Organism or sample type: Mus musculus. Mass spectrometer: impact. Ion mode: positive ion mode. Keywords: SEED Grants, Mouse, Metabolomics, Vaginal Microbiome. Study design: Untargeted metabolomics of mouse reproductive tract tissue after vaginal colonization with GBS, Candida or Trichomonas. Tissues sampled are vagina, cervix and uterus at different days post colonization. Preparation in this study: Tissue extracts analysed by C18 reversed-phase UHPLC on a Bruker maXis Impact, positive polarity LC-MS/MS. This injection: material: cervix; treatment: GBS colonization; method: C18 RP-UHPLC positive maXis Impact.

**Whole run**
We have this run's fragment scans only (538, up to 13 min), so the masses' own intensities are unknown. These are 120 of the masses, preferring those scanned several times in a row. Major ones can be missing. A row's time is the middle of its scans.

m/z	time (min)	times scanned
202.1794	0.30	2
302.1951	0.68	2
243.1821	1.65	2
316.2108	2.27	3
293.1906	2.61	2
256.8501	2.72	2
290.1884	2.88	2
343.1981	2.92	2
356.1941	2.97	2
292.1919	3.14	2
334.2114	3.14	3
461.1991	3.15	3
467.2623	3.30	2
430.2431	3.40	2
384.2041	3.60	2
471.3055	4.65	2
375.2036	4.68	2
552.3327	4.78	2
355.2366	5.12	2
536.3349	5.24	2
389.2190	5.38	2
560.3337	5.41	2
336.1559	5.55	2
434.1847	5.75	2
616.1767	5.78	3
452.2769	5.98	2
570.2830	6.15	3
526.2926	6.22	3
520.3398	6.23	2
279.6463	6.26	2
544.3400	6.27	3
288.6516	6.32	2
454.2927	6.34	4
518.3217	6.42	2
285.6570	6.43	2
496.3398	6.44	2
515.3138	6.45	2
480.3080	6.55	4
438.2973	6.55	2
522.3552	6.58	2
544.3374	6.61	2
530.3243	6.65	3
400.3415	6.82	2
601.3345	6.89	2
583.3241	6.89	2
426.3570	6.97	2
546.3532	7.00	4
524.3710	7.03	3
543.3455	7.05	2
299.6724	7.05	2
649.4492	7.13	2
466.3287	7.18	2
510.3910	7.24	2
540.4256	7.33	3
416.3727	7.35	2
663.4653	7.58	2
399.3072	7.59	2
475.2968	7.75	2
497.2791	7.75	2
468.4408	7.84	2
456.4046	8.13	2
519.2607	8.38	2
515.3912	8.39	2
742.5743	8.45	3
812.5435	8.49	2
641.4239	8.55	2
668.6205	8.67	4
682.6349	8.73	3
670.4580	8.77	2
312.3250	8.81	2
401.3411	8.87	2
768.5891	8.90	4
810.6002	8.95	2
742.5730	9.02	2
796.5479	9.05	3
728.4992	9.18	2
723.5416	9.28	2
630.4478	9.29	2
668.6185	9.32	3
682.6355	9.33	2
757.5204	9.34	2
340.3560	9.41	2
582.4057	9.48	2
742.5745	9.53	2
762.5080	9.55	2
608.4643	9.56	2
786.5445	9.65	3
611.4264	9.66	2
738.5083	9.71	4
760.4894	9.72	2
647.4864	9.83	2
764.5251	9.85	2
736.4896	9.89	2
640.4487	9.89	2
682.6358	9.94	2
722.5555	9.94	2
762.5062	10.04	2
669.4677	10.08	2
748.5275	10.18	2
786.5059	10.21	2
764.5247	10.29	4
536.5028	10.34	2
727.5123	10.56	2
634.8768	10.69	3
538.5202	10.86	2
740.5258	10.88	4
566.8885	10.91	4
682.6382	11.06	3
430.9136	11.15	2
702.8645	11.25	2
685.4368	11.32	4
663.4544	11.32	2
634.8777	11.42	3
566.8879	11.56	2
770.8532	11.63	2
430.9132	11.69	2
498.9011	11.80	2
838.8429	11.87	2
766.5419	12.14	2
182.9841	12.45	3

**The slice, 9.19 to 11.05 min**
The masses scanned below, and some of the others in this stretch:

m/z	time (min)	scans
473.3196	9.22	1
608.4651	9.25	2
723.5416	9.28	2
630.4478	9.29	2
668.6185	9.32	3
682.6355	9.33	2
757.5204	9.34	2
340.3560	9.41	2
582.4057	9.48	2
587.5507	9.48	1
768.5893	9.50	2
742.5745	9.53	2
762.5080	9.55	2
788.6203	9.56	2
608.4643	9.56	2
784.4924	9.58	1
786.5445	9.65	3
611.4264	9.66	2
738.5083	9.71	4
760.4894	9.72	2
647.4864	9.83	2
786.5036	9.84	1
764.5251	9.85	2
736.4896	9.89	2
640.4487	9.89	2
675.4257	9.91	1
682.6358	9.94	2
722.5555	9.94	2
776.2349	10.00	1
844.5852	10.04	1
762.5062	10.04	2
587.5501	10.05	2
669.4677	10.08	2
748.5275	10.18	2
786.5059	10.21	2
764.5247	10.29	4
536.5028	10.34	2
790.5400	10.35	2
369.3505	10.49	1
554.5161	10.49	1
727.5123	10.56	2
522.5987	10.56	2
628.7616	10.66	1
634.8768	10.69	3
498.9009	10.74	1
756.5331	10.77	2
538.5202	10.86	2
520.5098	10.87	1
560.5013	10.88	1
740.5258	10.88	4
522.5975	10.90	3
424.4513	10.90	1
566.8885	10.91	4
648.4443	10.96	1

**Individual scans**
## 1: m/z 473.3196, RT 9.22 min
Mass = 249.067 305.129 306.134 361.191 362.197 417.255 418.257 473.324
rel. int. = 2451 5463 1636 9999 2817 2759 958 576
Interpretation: C29H46O3P+; most likely C29H45O3P as [M+H]+. No structure assigned.

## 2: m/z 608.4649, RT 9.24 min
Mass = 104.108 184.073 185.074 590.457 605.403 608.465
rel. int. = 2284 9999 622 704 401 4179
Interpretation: LPC 24:0, C32H66NO7P, [M+H]+; lysophosphatidylcholine by its class-specific fragments.
Peak formulas, by exact mass:
608.465 C32H67NO7P+ precursor
590.457 C32H65NO6P+ (H2O lost)
104.108 C5H14NO+

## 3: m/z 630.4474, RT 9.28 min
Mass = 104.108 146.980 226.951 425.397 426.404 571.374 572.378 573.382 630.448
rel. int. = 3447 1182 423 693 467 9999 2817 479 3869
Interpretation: Comes out with scan 2, and the two masses fit one molecule, C32H66NO7P, as [M+H]+ there and [M+Na]+ here. Probably LPC 24:0, C32H66NO7P, as [M+Na]+. Estimated probability 0.79.
Peak formulas, by exact mass:
630.448 C32H66NNaO7P+ precursor
571.374 C29H57NaO7P+ (C3H9N lost)
425.397 C27H53O3+
104.108 C5H14NO+

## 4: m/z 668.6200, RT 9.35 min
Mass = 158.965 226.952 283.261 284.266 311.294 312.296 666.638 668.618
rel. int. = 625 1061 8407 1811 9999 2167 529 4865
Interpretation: Tentative composition C41H82NO5+. This scan alone may not settle the call.

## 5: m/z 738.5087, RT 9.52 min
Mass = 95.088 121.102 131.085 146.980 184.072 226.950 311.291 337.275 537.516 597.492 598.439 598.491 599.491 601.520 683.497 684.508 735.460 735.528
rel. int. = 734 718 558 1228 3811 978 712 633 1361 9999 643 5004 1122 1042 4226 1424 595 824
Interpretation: Tentative composition C41H73NO8P+.

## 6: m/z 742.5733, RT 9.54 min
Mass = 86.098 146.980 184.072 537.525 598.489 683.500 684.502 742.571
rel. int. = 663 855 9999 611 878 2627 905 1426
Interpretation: Probably PC O-34:3, C42H80NO7P, as [M+H]+. Estimated probability 0.75.
Peak formulas, by exact mass:
742.571 C42H81NO7P+ precursor
683.500 C39H72O7P+ (C3H9N lost)
537.525 C35H69O3+

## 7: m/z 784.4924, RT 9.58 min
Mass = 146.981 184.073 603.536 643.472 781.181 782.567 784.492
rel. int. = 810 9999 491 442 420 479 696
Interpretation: Tentative composition C43H72NNaO8P+. Estimated probability 0.68. Class: Glycerophospholipids.
Peak formulas, by exact mass:
784.492 C43H72NNaO8P+ precursor
603.536 C39H71O4+ (C4HNNaO4P lost)
146.981 C2H5NaO4P+

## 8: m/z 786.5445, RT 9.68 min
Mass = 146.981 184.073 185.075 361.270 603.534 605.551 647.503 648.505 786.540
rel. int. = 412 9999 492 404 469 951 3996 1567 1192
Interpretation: Tentative composition C46H77NO7P+. This ion alone may not settle the call. Estimated probability 0.54.
Peak formulas, by exact mass:
786.540 C46H77NO7P+ precursor
605.551 C39H73O4+ (C7H4NO3P lost)
603.534 C39H71O4+ (C7H6NO3P lost)

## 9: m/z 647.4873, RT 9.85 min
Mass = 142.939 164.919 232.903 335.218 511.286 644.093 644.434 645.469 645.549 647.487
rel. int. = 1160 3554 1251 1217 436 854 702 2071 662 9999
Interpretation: Tentative composition C37H68NaO7+. This scan alone may not settle the call.

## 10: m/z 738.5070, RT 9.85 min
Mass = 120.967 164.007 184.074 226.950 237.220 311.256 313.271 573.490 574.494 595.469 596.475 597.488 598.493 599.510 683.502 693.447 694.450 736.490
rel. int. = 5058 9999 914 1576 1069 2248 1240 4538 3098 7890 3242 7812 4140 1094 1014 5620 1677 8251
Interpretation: Ion formula C41H73NO8P+; adduct and structure open.

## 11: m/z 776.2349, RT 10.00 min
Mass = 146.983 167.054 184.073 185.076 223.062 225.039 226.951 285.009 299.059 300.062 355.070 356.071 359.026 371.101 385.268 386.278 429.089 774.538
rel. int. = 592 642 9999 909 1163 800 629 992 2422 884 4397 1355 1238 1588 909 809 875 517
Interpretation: Likely siloxane background ion. This scan alone may not settle the call. Estimated probability 0.93.

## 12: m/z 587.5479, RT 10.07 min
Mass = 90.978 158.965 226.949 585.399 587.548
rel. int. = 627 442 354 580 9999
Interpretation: Likely inorganic or metal-containing ion. Estimated probability 0.65.

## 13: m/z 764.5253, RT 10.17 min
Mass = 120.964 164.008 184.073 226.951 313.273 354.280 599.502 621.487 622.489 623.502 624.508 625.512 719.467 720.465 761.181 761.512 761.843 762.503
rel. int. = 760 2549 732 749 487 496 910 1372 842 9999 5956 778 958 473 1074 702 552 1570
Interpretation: Ion formula C43H75NO8P+; adduct and structure open.

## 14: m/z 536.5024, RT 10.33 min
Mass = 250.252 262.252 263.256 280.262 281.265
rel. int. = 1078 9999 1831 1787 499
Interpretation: Tentatively the lipid Cer 34:2;O2 (C34H65NO3, [M+H]+). This ion alone may not settle the call. Estimated probability 0.55.
Peak formulas, by exact mass:
262.252 C18H32N+
250.252 C17H32N+

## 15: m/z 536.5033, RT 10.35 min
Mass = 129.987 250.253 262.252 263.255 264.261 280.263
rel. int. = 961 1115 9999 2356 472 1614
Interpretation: Tentatively the lipid Cer 34:2;O2 (C34H65NO3, [M+H]+). Estimated probability 0.54.
Peak formulas, by exact mass:
280.263 C18H34NO+
262.252 C18H32N+
250.253 C17H32N+

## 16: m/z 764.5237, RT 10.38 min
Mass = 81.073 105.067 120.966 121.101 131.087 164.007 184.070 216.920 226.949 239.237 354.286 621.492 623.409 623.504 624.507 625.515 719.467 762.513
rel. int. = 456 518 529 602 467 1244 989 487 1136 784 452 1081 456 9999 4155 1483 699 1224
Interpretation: Ion formula C43H75NO8P+; adduct and structure open. This scan alone may not settle the call.

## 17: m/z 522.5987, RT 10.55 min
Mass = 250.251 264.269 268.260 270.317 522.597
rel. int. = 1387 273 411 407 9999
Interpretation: Tentative composition C36H76N+. This scan alone may not settle the call.

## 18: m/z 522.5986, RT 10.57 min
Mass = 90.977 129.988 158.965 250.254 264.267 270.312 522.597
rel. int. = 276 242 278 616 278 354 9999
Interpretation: Tentative composition C36H76N+. This scan alone may not settle the call.

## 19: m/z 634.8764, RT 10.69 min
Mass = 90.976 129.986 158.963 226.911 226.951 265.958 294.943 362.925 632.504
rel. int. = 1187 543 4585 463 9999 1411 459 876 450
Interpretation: Likely salt cluster ion. Estimated probability 0.80.

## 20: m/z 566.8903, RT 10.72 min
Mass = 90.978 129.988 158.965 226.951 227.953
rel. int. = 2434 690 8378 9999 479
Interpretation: Likely salt cluster ion. Estimated probability 0.80.

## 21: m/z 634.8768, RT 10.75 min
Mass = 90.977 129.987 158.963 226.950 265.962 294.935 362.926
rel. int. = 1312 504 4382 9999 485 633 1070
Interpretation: Likely salt cluster ion. Estimated probability 0.80.

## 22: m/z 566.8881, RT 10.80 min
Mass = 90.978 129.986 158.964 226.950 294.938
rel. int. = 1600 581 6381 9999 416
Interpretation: Likely salt cluster ion. Estimated probability 0.80.

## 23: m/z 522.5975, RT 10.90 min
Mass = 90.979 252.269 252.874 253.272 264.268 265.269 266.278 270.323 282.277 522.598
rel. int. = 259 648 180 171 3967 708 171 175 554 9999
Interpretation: Tentative composition C36H76N+.

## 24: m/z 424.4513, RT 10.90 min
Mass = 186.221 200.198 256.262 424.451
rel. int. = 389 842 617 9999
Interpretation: Ion formula C28H58NO+; adduct and structure open. This scan alone may not settle the call.

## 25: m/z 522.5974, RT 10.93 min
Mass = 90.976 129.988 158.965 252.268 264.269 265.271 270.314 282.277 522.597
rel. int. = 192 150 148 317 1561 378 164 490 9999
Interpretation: Tentative composition C36H76N+.

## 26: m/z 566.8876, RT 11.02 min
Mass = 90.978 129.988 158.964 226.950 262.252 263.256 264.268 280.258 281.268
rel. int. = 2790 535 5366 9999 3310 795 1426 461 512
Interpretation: Likely salt cluster ion. Estimated probability 0.80.

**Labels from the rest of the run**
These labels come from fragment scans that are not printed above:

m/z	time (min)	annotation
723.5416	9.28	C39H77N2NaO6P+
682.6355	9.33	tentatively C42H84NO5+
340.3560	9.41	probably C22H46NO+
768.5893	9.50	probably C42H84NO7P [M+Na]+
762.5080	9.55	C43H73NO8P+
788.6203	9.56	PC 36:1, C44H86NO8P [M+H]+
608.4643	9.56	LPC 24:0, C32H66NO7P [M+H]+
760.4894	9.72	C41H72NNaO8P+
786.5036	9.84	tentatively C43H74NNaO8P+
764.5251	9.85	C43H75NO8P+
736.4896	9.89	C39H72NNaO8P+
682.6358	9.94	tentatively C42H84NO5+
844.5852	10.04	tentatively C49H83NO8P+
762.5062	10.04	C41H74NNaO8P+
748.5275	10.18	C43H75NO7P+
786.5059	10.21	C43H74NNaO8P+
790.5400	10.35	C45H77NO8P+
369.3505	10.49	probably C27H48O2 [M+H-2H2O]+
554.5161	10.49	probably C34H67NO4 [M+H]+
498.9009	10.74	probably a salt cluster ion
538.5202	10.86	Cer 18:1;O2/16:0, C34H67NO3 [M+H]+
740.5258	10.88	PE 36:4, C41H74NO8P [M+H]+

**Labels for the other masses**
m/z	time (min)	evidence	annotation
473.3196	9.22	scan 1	probably C29H45O3P [M+H]+
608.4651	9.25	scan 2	LPC 24:0, C32H66NO7P [M+H]+
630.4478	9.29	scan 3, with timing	probably [M+Na]+ of the molecule that gives 608.4651 (LPC 24:0)
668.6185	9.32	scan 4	tentatively C41H82NO5+
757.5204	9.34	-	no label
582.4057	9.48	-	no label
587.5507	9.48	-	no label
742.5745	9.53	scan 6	likely PC O-34:3, C42H80NO7P [M+H]+
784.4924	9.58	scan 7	tentatively C43H72NNaO8P+
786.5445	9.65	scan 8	tentatively C46H77NO7P+
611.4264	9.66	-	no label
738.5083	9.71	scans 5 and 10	tentatively C41H73NO8P+
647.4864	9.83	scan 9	tentatively C37H68NaO7+
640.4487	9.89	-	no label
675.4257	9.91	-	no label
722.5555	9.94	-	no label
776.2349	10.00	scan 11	probably a siloxane background ion
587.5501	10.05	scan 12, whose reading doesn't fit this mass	no label
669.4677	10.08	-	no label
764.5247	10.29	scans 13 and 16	probably C43H75NO8P+
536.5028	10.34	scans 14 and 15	tentatively Cer 34:2;O2, C34H65NO3 [M+H]+
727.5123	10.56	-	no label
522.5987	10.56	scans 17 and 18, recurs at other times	tentatively C36H76N+ (perhaps background, or a peak's tail)
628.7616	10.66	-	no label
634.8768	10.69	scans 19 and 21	probably a salt cluster ion
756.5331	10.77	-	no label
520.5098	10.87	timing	probably [M+H-H2O]+ of the molecule that gives 538.5202 (Cer 18:1;O2/16:0)
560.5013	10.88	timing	probably [M+Na]+ of the molecule that gives 538.5202 (Cer 18:1;O2/16:0)
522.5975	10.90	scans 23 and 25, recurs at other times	tentatively C36H76N+ (perhaps background, or a peak's tail)
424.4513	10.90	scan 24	probably C28H58NO+
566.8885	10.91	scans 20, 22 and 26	probably a salt cluster ion
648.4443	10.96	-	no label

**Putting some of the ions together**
- At 9.25 min, 2 masses probably come from one molecule, LPC 24:0 (C32H66NO7P): 608.4651 [M+H]+ and 630.4478 [M+Na]+.
- At 10.86 min, 3 masses probably come from one molecule, Cer 18:1;O2/16:0 (C34H67NO3): 538.5202 [M+H]+, 560.5013 [M+Na]+ and 520.5098 [M+H-H2O]+.